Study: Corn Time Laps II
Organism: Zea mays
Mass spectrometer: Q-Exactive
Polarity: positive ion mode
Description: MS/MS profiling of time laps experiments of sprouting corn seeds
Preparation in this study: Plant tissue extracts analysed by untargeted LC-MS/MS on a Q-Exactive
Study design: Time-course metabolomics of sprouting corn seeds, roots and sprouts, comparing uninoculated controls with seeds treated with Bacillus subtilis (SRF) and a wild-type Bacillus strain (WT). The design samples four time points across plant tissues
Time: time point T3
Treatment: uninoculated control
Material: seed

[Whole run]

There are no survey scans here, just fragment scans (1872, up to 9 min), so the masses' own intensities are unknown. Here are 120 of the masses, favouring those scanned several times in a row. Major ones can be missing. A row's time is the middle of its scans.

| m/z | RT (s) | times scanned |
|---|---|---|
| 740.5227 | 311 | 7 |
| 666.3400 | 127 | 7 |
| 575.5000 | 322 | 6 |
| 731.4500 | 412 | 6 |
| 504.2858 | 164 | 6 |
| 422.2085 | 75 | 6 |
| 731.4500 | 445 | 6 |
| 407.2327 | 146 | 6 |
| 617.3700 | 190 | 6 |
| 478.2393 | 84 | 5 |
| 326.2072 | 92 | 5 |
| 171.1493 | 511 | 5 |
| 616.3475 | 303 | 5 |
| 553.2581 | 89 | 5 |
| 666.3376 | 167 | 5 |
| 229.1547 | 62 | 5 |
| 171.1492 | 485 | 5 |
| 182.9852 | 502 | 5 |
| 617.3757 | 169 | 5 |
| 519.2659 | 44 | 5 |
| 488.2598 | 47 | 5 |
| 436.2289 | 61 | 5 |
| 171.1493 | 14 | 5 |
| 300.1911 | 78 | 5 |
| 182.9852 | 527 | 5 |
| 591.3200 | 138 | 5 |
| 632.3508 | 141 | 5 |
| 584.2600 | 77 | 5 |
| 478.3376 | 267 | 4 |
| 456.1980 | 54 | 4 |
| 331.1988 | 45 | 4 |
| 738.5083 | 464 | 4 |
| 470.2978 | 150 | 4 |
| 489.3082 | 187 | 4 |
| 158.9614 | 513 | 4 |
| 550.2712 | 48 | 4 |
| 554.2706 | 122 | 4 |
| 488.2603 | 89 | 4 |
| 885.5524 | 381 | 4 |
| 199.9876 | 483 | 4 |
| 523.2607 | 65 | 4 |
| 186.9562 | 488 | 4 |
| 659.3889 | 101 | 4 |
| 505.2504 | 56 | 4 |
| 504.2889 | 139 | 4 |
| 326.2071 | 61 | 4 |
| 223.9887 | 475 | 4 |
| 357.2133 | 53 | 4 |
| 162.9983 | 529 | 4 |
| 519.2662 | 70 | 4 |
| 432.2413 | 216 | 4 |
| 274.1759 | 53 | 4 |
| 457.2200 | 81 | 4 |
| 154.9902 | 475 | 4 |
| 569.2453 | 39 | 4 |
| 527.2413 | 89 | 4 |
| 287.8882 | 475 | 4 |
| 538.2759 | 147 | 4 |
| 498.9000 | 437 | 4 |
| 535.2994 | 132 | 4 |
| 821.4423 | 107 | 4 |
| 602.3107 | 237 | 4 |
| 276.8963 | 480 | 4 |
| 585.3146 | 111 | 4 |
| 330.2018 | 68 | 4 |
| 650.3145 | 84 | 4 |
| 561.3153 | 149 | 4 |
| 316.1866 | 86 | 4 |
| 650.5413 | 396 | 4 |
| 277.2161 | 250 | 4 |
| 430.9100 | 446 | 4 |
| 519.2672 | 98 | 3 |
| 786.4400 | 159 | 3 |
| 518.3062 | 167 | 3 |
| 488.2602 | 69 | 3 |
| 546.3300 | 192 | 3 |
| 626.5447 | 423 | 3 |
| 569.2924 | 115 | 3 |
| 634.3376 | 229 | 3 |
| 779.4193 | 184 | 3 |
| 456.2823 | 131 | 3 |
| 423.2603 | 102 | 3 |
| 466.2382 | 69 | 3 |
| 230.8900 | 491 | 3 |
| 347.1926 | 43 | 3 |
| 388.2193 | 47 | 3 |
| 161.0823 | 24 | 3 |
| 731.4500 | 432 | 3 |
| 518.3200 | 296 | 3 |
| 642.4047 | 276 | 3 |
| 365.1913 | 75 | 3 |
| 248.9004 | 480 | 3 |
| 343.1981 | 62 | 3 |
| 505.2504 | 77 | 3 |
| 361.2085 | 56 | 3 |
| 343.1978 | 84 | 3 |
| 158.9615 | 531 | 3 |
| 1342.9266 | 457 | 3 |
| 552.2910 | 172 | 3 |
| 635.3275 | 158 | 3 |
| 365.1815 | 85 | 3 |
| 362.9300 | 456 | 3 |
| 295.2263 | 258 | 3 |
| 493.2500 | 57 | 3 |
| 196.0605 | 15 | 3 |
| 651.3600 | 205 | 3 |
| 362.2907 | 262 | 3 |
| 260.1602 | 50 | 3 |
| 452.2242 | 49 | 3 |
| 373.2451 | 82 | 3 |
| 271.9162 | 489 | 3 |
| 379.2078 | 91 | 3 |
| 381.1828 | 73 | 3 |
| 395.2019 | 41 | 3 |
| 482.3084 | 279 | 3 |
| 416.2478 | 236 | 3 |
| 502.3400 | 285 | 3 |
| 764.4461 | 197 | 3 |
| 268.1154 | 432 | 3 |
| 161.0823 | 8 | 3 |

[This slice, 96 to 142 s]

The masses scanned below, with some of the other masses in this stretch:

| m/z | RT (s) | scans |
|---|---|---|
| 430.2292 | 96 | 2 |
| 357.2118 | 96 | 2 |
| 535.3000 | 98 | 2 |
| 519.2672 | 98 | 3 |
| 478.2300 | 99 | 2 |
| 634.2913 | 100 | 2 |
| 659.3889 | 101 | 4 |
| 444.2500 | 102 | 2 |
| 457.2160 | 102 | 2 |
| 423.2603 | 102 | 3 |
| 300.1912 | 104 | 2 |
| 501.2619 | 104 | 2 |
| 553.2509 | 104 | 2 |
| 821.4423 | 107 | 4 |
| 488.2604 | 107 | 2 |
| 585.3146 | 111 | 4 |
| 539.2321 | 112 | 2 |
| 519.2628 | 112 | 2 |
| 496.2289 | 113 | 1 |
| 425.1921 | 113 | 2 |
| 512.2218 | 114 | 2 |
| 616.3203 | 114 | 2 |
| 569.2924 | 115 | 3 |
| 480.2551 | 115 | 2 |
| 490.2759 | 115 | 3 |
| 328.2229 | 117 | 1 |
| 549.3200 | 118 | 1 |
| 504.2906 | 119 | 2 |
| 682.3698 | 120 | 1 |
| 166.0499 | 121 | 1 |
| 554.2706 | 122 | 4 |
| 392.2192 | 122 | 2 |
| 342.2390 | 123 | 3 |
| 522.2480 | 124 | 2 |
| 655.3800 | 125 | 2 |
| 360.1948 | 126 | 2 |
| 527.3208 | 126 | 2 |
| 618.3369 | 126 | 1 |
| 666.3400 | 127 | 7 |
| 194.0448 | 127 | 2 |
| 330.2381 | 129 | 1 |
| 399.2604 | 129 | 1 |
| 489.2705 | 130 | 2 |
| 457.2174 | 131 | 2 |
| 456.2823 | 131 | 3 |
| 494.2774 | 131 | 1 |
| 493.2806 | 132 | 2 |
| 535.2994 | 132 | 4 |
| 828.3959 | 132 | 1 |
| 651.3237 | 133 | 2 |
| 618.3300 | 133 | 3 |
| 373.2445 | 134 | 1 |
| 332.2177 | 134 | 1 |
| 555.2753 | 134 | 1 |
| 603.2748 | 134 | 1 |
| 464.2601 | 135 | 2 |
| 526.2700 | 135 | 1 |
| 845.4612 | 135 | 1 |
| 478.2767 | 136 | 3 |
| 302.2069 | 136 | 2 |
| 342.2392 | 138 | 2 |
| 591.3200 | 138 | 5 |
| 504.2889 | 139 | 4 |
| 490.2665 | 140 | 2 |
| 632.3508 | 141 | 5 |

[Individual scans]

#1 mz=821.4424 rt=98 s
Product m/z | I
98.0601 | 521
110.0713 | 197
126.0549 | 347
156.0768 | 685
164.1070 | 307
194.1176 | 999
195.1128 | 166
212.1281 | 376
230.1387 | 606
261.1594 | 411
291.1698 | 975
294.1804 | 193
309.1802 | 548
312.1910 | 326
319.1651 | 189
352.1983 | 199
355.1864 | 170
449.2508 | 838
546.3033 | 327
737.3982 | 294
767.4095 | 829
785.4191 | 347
Mass differences fit 2 H2O to 785.4191, 3 H2O to 767.4095.

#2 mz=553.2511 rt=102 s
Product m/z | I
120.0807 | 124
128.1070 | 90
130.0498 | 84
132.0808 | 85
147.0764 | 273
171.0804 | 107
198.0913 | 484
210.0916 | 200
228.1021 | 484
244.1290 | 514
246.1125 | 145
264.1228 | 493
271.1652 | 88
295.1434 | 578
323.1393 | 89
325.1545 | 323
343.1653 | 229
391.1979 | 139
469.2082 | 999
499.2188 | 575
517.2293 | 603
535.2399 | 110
Ion C25H37N4O10+, likely [M+H]+ of C25H36N4O10; structure open. (p = 0.88). Class: Carboxylic acids and derivatives.
Candidates for C25H36N4O10 [M+H]+, with the chance of each: NC(=O)CCC(NC(=O)C1CCCN1C(=O)C(Cc1ccccc1)NCC(=O)C(O)C(O)C(O)CO)C(=O)O (in silico) 15%; none of these 85%
Peaks: 535.2399 = C25H35N4O9+ (loss of H2O); 517.2293 = C25H33N4O8+ (loss of 2 H2O); 499.2188 = C25H31N4O7+ (loss of 3 H2O); 391.1979 = C19H27N4O5+; 343.1653 = C19H23N2O4+; 325.1545 = C19H21N2O3+; 295.1434 = C18H19N2O2+; 271.1652 = C13H23N2O4+; 264.1228 = C14H18NO4+; 246.1125 = C14H16NO3+; 244.1290 = C10H18N3O4+; 228.1021 = C14H14NO2+; 210.0916 = C14H12NO+; 198.0913 = C13H12NO+; 171.0804 = C12H11O+; 147.0764 = C5H11N2O3+; 132.0808 = C9H10N+; 130.0498 = C5H8NO3+; 128.1070 = C7H14NO+; 120.0807 = C8H10N+

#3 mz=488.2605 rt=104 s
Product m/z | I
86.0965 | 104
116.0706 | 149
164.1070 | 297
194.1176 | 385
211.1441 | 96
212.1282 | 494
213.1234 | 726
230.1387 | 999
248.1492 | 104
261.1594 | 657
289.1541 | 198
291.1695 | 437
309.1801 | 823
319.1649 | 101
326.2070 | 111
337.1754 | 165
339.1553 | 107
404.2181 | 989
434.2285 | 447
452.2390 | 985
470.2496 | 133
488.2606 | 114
Ion C22H38N3O9+, likely [M+H]+ of C22H37N3O9; structure open. (p = 0.85).
Candidates for C22H37N3O9 [M+H]+, with the chance of each: CC(C)CC(NCC(=O)C(O)C(O)C(O)CO)C(=O)N1CCCC1C(=O)N1CCCC1C(=O)O (in silico) 9%; CCC(C)C(NCC(=O)C(O)C(O)C(O)CO)C(=O)N1CCCC1C(=O)N1CCCC1C(=O)O (in silico) 5%; none of these 86%
Peaks: 488.2606 = C22H38N3O9+ (precursor); 470.2496 = C22H36N3O8+ (loss of H2O); 452.2390 = C22H34N3O7+ (loss of 2 H2O); 434.2285 = C22H32N3O6+ (loss of 3 H2O); 404.2181 = C21H30N3O5+; 339.1553 = C16H23N2O6+; 337.1754 = C17H25N2O5+; 326.2070 = C16H28N3O4+; 309.1801 = C16H25N2O4+; 291.1695 = C16H23N2O3+; 261.1594 = C15H21N2O2+; 248.1492 = C11H22NO5+; 230.1387 = C11H20NO4+; 213.1234 = C10H17N2O3+; 212.1282 = C11H18NO3+; 211.1441 = C11H19N2O2+; 194.1176 = C11H16NO2+; 164.1070 = C10H14NO+; 116.0706 = C5H10NO2+; 86.0965 = C5H12N+

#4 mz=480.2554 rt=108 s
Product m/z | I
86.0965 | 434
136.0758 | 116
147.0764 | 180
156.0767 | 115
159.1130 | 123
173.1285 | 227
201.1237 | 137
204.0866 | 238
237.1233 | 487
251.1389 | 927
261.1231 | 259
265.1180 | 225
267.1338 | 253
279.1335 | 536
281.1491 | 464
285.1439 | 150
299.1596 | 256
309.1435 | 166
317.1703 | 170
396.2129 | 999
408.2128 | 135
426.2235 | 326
Best ion formula, uncertain: C21H34N7O6+. This spectrum alone may not be enough to confirm it. (p = 0.63).
Candidates for C21H33N7O6 [M+H]+, with the chance of each: CC(NC(=O)C(N)CCCNC(=N)N)C(=O)NC(CO)C(=O)NC(Cc1ccccc1)C(=O)O (in silico) 12%; none of these 88%
Peaks: 426.2235 = C21H28N7O3+ (loss of 3 H2O); 309.1435 = C15H21N2O5+; 281.1491 = C14H21N2O4+; 279.1335 = C14H19N2O4+; 267.1338 = C13H19N2O4+; 265.1180 = C13H17N2O4+; 261.1231 = C14H17N2O3+; 251.1389 = C13H19N2O3+; 237.1233 = C12H17N2O3+; 201.1237 = C9H17N2O3+; 173.1285 = C8H17N2O2+; 159.1130 = C7H15N2O2+; 156.0767 = C6H10N3O2+; 147.0764 = C5H11N2O3+; 136.0758 = C8H10NO+; 86.0965 = C5H12N+

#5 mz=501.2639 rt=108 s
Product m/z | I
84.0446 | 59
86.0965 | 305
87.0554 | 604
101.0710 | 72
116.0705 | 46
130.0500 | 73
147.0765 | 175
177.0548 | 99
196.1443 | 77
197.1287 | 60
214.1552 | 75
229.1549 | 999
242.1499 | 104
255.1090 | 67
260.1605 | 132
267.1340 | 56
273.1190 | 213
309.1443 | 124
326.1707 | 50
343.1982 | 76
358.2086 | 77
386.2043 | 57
Ion C21H37N6O8+, likely [M+H]+ of C21H36N6O8; structure open. This scan alone may not settle the call. (p = 0.79).
Peaks: 386.2043 = C16H28N5O6+; 358.2086 = C15H28N5O5+; 343.1982 = C15H27N4O5+; 326.1707 = C15H24N3O5+; 309.1443 = C15H21N2O5+; 273.1190 = C10H17N4O5+; 260.1605 = C11H22N3O4+; 242.1499 = C11H20N3O3+; 229.1549 = C11H21N2O3+; 214.1552 = C10H20N3O2+; 197.1287 = C10H17N2O2+; 196.1443 = C10H18N3O+; 177.0548 = C10H9O3+; 147.0765 = C5H11N2O3+; 130.0500 = C5H8NO3+; 116.0705 = C5H10NO2+; 101.0710 = C4H9N2O+; 87.0554 = C3H7N2O+; 86.0965 = C5H12N+; 84.0446 = C4H6NO+

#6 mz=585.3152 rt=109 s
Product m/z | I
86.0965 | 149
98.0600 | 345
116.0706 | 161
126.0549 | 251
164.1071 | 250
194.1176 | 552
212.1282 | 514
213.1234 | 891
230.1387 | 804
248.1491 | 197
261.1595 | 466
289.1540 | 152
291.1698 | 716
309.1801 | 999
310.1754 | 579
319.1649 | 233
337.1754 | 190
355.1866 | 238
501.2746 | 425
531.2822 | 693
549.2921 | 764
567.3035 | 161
Ion C27H45N4O10+, likely [M+H]+ of C27H44N4O10; structure open. (p = 0.88).
Candidates for C27H44N4O10 [M+H]+, with the chance of each: CC(C)CC(NCC(=O)C(O)C(O)C(O)CO)C(=O)N1CCCC1C(=O)N1CCCC1C(=O)N1CCCC1C(=O)O (in silico) 11%; CCC(C)C(NCC(=O)C(O)C(O)C(O)CO)C(=O)N1CCCC1C(=O)N1CCCC1C(=O)N1CCCC1C(=O)O (in silico) 3%; none of these 86%
Peaks: 567.3035 = C27H43N4O9+ (loss of H2O); 549.2921 = C27H41N4O8+ (loss of 2 H2O); 531.2822 = C27H39N4O7+ (loss of 3 H2O); 355.1866 = C17H27N2O6+; 337.1754 = C17H25N2O5+; 319.1649 = C17H23N2O4+; 310.1754 = C15H24N3O4+; 309.1801 = C16H25N2O4+; 291.1698 = C16H23N2O3+; 289.1540 = C16H21N2O3+; 261.1595 = C15H21N2O2+; 248.1491 = C11H22NO5+; 230.1387 = C11H20NO4+; 213.1234 = C10H17N2O3+; 212.1282 = C11H18NO3+; 194.1176 = C11H16NO2+; 164.1071 = C10H14NO+; 126.0549 = C6H8NO2+; 116.0706 = C5H10NO2+; 98.0600 = C5H8NO+; 86.0965 = C5H12N+

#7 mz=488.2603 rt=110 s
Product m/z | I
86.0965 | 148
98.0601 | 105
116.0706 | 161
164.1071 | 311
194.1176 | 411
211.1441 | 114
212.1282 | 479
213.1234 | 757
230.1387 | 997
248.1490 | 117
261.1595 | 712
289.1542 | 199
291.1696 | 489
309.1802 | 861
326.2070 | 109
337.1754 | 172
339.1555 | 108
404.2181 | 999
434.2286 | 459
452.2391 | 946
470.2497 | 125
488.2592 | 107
Ion C22H38N3O9+, likely [M+H]+ of C22H37N3O9; structure open. (p = 0.85).
Candidates for C22H37N3O9 [M+H]+, with the chance of each: CC(C)CC(NCC(=O)C(O)C(O)C(O)CO)C(=O)N1CCCC1C(=O)N1CCCC1C(=O)O (in silico) 9%; CCC(C)C(NCC(=O)C(O)C(O)C(O)CO)C(=O)N1CCCC1C(=O)N1CCCC1C(=O)O (in silico) 5%; none of these 86%
Peaks: 488.2592 = C22H38N3O9+ (precursor); 470.2497 = C22H36N3O8+ (loss of H2O); 452.2391 = C22H34N3O7+ (loss of 2 H2O); 434.2286 = C22H32N3O6+ (loss of 3 H2O); 404.2181 = C21H30N3O5+; 339.1555 = C16H23N2O6+; 337.1754 = C17H25N2O5+; 326.2070 = C16H28N3O4+; 309.1802 = C16H25N2O4+; 291.1696 = C16H23N2O3+; 261.1595 = C15H21N2O2+; 248.1490 = C11H22NO5+; 230.1387 = C11H20NO4+; 213.1234 = C10H17N2O3+; 212.1282 = C11H18NO3+; 211.1441 = C11H19N2O2+; 194.1176 = C11H16NO2+; 164.1071 = C10H14NO+; 116.0706 = C5H10NO2+; 98.0601 = C5H8NO+; 86.0965 = C5H12N+

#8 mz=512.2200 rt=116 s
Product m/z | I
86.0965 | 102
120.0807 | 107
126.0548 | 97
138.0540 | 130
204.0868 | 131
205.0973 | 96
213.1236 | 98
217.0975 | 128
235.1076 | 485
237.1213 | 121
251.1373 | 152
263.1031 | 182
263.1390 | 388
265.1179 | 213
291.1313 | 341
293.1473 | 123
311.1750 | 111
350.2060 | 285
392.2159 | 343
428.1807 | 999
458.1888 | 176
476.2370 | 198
Ion C23H34N3O10+, likely [M+H]+ of C23H33N3O10; structure open. (p = 0.86).
Candidates for C23H33N3O10 [M+H]+, with the chance of each: O=C(O)C(Cc1ccccc1)NC(=O)C1CCCN1C(=O)C(CO)NCC(=O)C(O)C(O)C(O)CO (in silico) 21%; none of these 79%
Peaks: 458.1888 = C20H30N2O10+•; 428.1807 = C22H26N3O6+; 350.2060 = C18H28N3O4+; 311.1750 = C19H23N2O2+; 265.1179 = C13H17N2O4+; 263.1390 = C14H19N2O3+; 263.1031 = C13H15N2O4+; 251.1373 = C13H19N2O3+; 235.1076 = C12H15N2O3+; 217.0975 = C12H13N2O2+; 213.1236 = C10H17N2O3+; 205.0973 = C11H13N2O2+; 204.0868 = C8H14NO5+; 138.0540 = C7H8NO2+; 126.0548 = C6H8NO2+; 120.0807 = C8H10N+; 86.0965 = C5H12N+

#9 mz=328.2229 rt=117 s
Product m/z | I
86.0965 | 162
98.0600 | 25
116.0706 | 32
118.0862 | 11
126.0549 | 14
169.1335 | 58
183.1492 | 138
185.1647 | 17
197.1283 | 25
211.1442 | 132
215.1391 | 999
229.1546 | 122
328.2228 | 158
Ion C16H30N3O4+, likely [M+H]+ of C16H29N3O4; structure open. (p = 1.00).
Candidates for C16H29N3O4 [M+H]+, with the chance of each: Ile-Pro-Val, CCC(C)C(N)C(=O)N1CCCC1C(=O)NC(C(=O)O)C(C)C 45%; Leu-Pro-Val, CC(C)CC(N)C(=O)N1CCCC1C(=O)NC(C(=O)O)C(C)C 7%; none of these 48%
Peaks: 328.2228 = C16H30N3O4+ (precursor); 229.1546 = C11H21N2O3+ (loss of C5H9NO); 215.1391 = C10H19N2O3+; 211.1442 = C11H19N2O2+; 183.1492 = C10H19N2O+; 169.1335 = C9H17N2O+; 86.0965 = C5H12N+

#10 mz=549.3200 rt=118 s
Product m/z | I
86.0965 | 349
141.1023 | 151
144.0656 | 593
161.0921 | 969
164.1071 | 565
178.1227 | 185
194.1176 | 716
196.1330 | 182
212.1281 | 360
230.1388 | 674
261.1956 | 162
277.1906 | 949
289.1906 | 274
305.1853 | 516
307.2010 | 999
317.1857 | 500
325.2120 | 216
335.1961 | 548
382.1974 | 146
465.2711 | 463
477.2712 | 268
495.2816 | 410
Small ions: 144.0656 C6H10NO3+, 86.0965 C5H12N+. Possible markers: 86.0965 (leucine or isoleucine immonium).

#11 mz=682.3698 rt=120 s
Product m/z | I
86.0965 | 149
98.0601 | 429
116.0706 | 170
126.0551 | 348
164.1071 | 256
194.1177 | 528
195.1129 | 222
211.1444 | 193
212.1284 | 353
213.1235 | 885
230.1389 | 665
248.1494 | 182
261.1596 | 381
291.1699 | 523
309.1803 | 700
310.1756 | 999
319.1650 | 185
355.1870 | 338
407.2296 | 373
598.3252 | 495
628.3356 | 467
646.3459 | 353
Formula candidates: C37H52N3O9+ 0.15. Mass differences fit 3 H2O to 628.3356. Small ions: 116.0706 C5H10NO2+, 86.0965 C5H12N+.

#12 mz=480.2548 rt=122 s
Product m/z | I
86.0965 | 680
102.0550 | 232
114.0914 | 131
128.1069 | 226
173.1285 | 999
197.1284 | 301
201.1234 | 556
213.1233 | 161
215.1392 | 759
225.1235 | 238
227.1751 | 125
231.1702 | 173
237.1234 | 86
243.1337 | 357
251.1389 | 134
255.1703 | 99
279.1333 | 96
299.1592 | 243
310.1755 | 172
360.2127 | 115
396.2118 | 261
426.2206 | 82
Ion C20H38N3O10+, likely [M+H]+ of C20H37N3O10; structure open. (p = 0.81).
Peaks: 396.2118 = C19H30N3O6+; 360.2127 = C16H30N3O6+; 299.1592 = C14H23N2O5+; 255.1703 = C13H23N2O3+; 251.1389 = C13H19N2O3+; 243.1337 = C11H19N2O4+; 237.1234 = C12H17N2O3+; 231.1702 = C11H23N2O3+; 227.1751 = C12H23N2O2+; 225.1235 = C11H17N2O3+; 215.1392 = C10H19N2O3+; 213.1233 = C10H17N2O3+; 201.1234 = C9H17N2O3+; 197.1284 = C10H17N2O2+; 173.1285 = C8H17N2O2+; 128.1069 = C7H14NO+; 114.0914 = C6H12NO+; 102.0550 = C4H8NO2+; 86.0965 = C5H12N+

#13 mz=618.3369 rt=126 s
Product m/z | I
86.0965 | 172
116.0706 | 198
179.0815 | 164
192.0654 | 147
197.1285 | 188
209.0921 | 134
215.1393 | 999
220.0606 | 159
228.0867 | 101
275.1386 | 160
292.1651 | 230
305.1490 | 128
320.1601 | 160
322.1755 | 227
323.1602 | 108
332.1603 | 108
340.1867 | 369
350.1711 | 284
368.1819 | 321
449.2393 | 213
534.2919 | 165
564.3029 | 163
Formula candidates: C32H48N3O9+ 0.11. Mass differences fit 3 H2O to 564.3029. Small ions: 116.0706 C5H10NO2+, 86.0965 C5H12N+. Possible markers: 86.0965 (leucine or isoleucine immonium).

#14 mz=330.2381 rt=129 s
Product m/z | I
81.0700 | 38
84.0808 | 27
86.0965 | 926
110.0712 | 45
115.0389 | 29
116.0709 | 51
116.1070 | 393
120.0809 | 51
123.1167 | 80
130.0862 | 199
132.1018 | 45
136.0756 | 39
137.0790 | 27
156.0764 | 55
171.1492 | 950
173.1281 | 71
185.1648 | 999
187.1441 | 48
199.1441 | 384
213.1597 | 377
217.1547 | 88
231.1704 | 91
Ion C16H32N3O4+, likely [M+H]+ of C16H31N3O4; structure open. This scan alone may not settle the call. (p = 0.88).
Candidates for C16H31N3O4 [M+H]+, with the chance of each: Leu-Val-Val, CC(C)CC(N)C(=O)NC(C(=O)NC(C(=O)O)C(C)C)C(C)C 7%; Ile-Val-Val, CCC(C)C(N)C(=O)NC(C(=O)NC(C(=O)O)C(C)C)C(C)C 3%; none of these 90%
Peaks: 231.1704 = C11H23N2O3+ (loss of C5H9NO); 217.1547 = C10H21N2O3+; 213.1597 = C11H21N2O2+; 199.1441 = C10H19N2O2+; 187.1441 = C9H19N2O2+; 185.1648 = C10H21N2O+; 173.1281 = C8H17N2O2+; 171.1492 = C9H19N2O+; 156.0764 = C6H10N3O2+; 132.1018 = C6H14NO2+; 130.0862 = C6H12NO2+; 123.1167 = C9H15+; 120.0809 = C8H10N+; 116.1070 = C6H14NO+; 116.0709 = C5H10NO2+; 110.0712 = C5H8N3+; 86.0965 = C5H12N+

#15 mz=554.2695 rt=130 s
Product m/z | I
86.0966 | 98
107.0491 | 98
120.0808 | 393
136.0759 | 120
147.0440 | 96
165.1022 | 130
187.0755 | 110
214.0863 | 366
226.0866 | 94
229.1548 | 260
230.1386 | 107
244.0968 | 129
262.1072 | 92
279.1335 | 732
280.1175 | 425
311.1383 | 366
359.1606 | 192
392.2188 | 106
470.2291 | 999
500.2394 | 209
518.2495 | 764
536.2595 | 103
Ion C26H40N3O10+, likely [M+H]+ of C26H39N3O10; structure open. This scan alone may not settle the call. (p = 0.83).
Candidates for C26H39N3O10 [M+H]+, with the chance of each: CC(C)CC(NCC(=O)C(O)C(O)C(O)CO)C(=O)N1CCCC1C(=O)NC(Cc1ccc(O)cc1)C(=O)O (in silico) 7%; CCC(C)C(NCC(=O)C(O)C(O)C(O)CO)C(=O)N1CCCC1C(=O)NC(Cc1ccc(O)cc1)C(=O)O (in silico) 4%; none of these 89%
Peaks: 536.2595 = C26H38N3O9+ (loss of H2O); 518.2495 = C26H36N3O8+ (loss of 2 H2O); 500.2394 = C26H34N3O7+ (loss of 3 H2O); 470.2291 = C25H32N3O6+; 392.2188 = C20H30N3O5+; 359.1606 = C19H23N2O5+; 311.1383 = C15H21NO6+•; 280.1175 = C14H18NO5+; 279.1335 = C14H19N2O4+; 262.1072 = C14H16NO4+; 244.0968 = C14H14NO3+; 230.1386 = C11H20NO4+; 229.1548 = C11H21N2O3+; 226.0866 = C14H12NO2+; 214.0863 = C13H12NO2+; 187.0755 = C12H11O2+; 165.1022 = C9H13N2O+; 147.0440 = C9H7O2+; 136.0759 = C8H10NO+; 120.0808 = C8H10N+; 107.0491 = C7H7O+; 86.0966 = C5H12N+

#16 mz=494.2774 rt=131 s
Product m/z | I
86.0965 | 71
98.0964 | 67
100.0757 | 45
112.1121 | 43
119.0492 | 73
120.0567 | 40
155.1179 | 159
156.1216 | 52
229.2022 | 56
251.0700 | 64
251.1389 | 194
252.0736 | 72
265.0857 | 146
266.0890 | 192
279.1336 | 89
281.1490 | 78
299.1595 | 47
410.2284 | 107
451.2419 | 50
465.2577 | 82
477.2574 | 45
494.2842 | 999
Small ions: 112.1121 C7H14N+, 98.0964 C6H12N+, 86.0965 C5H12N+. Possible markers: 86.0965 (leucine or isoleucine immonium).

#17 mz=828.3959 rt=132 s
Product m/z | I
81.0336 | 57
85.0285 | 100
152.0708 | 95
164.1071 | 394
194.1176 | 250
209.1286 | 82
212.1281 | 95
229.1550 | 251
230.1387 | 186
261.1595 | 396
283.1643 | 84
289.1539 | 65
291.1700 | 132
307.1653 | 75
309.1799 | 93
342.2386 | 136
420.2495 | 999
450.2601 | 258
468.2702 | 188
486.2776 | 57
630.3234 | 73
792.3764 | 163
Mass differences fit 2 H2O to 792.3764. Small ions: 85.0285 C4H5O2+.

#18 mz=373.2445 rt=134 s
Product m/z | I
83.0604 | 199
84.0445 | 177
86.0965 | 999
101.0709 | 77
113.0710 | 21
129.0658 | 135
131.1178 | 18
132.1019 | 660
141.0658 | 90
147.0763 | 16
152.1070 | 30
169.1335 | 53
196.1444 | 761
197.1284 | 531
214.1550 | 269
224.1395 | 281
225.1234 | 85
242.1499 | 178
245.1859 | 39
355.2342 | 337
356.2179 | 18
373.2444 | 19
Ion C17H33N4O5+, likely [M+H]+ of C17H32N4O5; structure open. (p = 1.00). Class: Carboxylic acids and derivatives.
Candidates for C17H32N4O5 [M+H]+, with the chance of each: Gln-Ile-Leu, CCC(C)C(NC(=O)C(N)CCC(N)=O)C(=O)NC(CC(C)C)C(=O)O 13%; Gln-Leu-Leu, CC(C)CC(NC(=O)C(CC(C)C)NC(=O)C(N)CCC(N)=O)C(=O)O 12%; Gln-Leu-Ile, CCC(C)C(NC(=O)C(CC(C)C)NC(=O)C(N)CCC(N)=O)C(=O)O 8%; Gln-Ile-Ile, CCC(C)C(NC(=O)C(NC(=O)C(N)CCC(N)=O)C(C)CC)C(=O)O 6%; none of these 61%
Peaks: 373.2444 = C17H33N4O5+ (precursor); 355.2342 = C17H31N4O4+ (loss of H2O); 242.1499 = C11H20N3O3+; 225.1234 = C11H17N2O3+; 224.1395 = C11H18N3O2+; 214.1550 = C10H20N3O2+; 197.1284 = C10H17N2O2+; 196.1444 = C10H18N3O+; 169.1335 = C9H17N2O+; 141.0658 = C6H9N2O2+; 132.1019 = C6H14NO2+; 129.0658 = C5H9N2O2+; 101.0709 = C4H9N2O+; 86.0965 = C5H12N+; 84.0445 = C4H6NO+; 83.0604 = C4H7N2+

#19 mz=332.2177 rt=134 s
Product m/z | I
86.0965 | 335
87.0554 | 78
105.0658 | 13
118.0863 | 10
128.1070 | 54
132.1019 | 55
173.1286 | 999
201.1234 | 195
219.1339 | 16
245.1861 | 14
Ion C15H30N3O5+, likely [M+H]+ of C15H29N3O5; structure open. (p = 1.00). Class: Carboxylic acids and derivatives.
Candidates for C15H29N3O5 [M+H]+, with the chance of each: Ser-Ile-Ile, CCC(C)C(NC(=O)C(NC(=O)C(N)CO)C(C)CC)C(=O)O 16%; Ser-Ile-Leu, CCC(C)C(NC(=O)C(N)CO)C(=O)NC(CC(C)C)C(=O)O 10%; Ser-Leu-Leu, CC(C)CC(NC(=O)C(CC(C)C)NC(=O)C(N)CO)C(=O)O 4%; Ser-Leu-Ile, CCC(C)C(NC(=O)C(CC(C)C)NC(=O)C(N)CO)C(=O)O 4%; none of these 66%
Peaks: 201.1234 = C9H17N2O3+; 173.1286 = C8H17N2O2+; 132.1019 = C6H14NO2+; 128.1070 = C7H14NO+; 87.0554 = C3H7N2O+; 86.0965 = C5H12N+

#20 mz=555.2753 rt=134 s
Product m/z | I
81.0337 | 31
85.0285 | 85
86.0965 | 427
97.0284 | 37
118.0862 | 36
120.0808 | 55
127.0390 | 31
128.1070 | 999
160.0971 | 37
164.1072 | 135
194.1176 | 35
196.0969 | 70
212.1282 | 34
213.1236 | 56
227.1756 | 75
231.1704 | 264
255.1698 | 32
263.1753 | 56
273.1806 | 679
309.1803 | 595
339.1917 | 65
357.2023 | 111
Formula candidates: C23H43N2O13+ 0.33. Mass differences fit C12H20O10 to 231.1704. Small ions: 120.0808 C8H10N+, 86.0965 C5H12N+, 85.0285 C4H5O2+. Possible markers: 86.0965 (leucine or isoleucine immonium).

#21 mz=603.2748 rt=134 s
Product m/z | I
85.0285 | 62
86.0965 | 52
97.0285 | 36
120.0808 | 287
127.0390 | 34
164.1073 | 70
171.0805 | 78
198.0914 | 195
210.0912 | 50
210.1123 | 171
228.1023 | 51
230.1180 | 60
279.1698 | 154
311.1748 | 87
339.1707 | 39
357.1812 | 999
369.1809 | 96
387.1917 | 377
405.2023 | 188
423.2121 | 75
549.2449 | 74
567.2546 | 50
Mass differences fit C12H20O10 to 279.1698. Small ions: 120.0808 C8H10N+, 86.0965 C5H12N+, 85.0285 C4H5O2+. Possible markers: 120.0808 (phenylalanine immonium).

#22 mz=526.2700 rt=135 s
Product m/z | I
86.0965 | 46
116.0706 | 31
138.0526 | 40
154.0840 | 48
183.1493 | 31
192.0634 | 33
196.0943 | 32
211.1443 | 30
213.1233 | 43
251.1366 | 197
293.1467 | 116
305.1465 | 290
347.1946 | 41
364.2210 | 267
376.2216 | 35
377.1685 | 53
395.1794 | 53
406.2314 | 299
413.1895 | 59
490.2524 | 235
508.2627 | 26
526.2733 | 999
Small ions: 116.0706 C5H10NO2+, 86.0965 C5H12N+. Possible markers: 86.0965 (leucine or isoleucine immonium).

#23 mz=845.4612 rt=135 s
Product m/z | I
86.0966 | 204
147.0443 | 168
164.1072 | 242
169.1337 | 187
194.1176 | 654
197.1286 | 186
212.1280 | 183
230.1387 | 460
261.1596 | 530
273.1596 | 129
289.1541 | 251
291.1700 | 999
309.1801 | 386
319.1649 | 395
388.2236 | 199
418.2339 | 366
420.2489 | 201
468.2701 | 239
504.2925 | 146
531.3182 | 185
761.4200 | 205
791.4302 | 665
Mass differences fit 3 H2O to 791.4302. Small ions: 86.0966 C5H12N+. Possible markers: 86.0966 (leucine or isoleucine immonium).

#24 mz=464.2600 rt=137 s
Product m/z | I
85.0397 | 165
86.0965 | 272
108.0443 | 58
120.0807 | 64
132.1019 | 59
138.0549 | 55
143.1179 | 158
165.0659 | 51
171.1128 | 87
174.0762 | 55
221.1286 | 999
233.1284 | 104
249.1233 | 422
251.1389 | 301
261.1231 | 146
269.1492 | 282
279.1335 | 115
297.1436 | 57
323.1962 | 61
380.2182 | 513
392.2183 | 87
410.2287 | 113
Mass differences fit 3 H2O to 410.2287. Small ions: 120.0807 C8H10N+, 86.0965 C5H12N+, 85.0397 C3H5N2O+. Possible markers: 86.0965 (leucine or isoleucine immonium).

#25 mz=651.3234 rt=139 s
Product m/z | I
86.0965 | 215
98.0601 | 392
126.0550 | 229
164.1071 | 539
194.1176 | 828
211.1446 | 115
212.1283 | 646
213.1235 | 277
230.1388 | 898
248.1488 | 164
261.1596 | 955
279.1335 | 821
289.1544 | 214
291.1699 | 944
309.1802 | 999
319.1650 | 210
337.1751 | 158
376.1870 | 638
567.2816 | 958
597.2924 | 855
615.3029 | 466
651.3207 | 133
Ion C31H47N4O11+, likely [M+H]+ of C31H46N4O11; structure open. (p = 0.81).
Peaks: 651.3207 = C31H47N4O11+ (precursor); 615.3029 = C31H43N4O9+ (loss of 2 H2O); 597.2924 = C31H41N4O8+ (loss of 3 H2O); 376.1870 = C19H26N3O5+; 337.1751 = C17H25N2O5+; 319.1650 = C17H23N2O4+; 309.1802 = C16H25N2O4+; 291.1699 = C16H23N2O3+; 289.1544 = C16H21N2O3+; 279.1335 = C14H19N2O4+; 261.1596 = C15H21N2O2+; 248.1488 = C11H22NO5+; 230.1388 = C11H20NO4+; 213.1235 = C10H17N2O3+; 212.1283 = C11H18NO3+; 211.1446 = C11H19N2O2+; 194.1176 = C11H16NO2+; 164.1071 = C10H14NO+; 126.0550 = C6H8NO2+; 98.0601 = C5H8NO+; 86.0965 = C5H12N+

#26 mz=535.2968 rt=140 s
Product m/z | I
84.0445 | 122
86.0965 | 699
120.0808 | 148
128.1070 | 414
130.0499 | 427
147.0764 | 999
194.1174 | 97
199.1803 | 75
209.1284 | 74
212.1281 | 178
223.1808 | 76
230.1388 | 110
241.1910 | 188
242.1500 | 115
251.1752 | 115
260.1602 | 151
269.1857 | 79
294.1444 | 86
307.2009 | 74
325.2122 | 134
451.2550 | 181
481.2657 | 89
Best ion formula, uncertain: C23H43N4O10+. (p = 0.58).
Peaks: 481.2657 = C23H37N4O7+ (loss of 3 H2O); 325.2122 = C17H29N2O4+; 307.2009 = C17H27N2O3+; 294.1444 = C14H20N3O4+; 269.1857 = C14H25N2O3+; 260.1602 = C11H22N3O4+; 251.1752 = C14H23N2O2+; 242.1500 = C11H20N3O3+; 241.1910 = C13H25N2O2+; 230.1388 = C11H20NO4+; 223.1808 = C13H23N2O+; 212.1281 = C11H18NO3+; 209.1284 = C11H17N2O2+; 199.1803 = C11H23N2O+; 194.1174 = C11H16NO2+; 147.0764 = C5H11N2O3+; 130.0499 = C5H8NO3+; 128.1070 = C7H14NO+; 120.0808 = C8H10N+; 86.0965 = C5H12N+; 84.0445 = C4H6NO+

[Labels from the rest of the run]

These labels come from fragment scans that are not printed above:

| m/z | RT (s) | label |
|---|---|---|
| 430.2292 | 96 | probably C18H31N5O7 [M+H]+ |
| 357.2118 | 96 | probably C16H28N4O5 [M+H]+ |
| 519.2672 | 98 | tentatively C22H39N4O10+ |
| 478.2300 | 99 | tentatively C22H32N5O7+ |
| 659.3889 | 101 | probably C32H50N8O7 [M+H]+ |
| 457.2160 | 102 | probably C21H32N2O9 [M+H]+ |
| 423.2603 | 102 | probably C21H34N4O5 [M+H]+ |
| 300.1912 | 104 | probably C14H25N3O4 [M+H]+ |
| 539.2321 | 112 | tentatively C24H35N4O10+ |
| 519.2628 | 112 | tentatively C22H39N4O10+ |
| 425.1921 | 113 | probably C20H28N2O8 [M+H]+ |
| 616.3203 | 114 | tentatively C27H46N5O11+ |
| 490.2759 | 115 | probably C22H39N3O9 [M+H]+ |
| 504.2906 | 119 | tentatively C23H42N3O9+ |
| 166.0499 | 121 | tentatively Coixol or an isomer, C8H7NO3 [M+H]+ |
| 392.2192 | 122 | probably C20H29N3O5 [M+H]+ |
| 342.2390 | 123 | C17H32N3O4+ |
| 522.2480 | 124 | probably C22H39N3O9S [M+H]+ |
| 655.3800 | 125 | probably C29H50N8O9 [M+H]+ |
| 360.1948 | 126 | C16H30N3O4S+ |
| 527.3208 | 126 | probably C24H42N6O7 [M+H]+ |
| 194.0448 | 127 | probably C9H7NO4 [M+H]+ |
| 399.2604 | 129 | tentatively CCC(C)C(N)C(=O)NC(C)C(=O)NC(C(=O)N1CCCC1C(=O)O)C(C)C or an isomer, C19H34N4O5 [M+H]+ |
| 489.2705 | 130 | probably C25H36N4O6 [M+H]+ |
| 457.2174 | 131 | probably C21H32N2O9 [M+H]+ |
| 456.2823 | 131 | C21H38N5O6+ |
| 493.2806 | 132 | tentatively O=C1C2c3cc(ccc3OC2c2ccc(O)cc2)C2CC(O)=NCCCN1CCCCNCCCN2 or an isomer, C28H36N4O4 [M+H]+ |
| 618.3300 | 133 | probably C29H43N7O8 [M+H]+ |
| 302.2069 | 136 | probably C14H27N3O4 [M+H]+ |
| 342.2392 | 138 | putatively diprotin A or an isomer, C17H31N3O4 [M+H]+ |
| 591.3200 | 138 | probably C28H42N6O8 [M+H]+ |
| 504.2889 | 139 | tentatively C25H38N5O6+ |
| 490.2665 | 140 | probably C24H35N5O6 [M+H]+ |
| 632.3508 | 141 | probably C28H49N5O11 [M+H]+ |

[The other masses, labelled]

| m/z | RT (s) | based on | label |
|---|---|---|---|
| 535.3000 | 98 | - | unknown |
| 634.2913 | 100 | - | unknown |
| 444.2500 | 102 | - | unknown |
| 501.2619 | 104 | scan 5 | probably C21H36N6O8 [M+H]+ |
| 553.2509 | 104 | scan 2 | probably C25H36N4O10 [M+H]+ |
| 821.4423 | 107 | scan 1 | unknown |
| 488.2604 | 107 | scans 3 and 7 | probably C22H37N3O9 [M+H]+ |
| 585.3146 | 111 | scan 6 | probably C27H44N4O10 [M+H]+ |
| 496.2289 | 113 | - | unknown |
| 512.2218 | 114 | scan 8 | probably C23H33N3O10 [M+H]+ |
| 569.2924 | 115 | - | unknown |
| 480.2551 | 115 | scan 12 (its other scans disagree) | probably C20H37N3O10 [M+H]+ |
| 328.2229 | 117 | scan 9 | probably C16H29N3O4 [M+H]+ |
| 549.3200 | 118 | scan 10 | unknown |
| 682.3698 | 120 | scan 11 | unknown |
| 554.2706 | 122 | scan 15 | probably C26H39N3O10 [M+H]+ |
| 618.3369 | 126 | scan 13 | unknown |
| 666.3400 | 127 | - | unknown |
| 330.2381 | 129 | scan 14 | probably C16H31N3O4 [M+H]+ |
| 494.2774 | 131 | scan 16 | unknown |
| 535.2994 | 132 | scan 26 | tentatively C23H43N4O10+ |
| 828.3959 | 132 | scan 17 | unknown |
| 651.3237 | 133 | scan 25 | probably C31H46N4O11 [M+H]+ |
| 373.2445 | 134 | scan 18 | probably C17H32N4O5 [M+H]+ |
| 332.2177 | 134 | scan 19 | probably C15H29N3O5 [M+H]+ |
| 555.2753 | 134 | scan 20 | unknown |
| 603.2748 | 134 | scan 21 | unknown |
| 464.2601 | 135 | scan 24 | unknown |
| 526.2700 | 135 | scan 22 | unknown |
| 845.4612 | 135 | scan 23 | unknown |
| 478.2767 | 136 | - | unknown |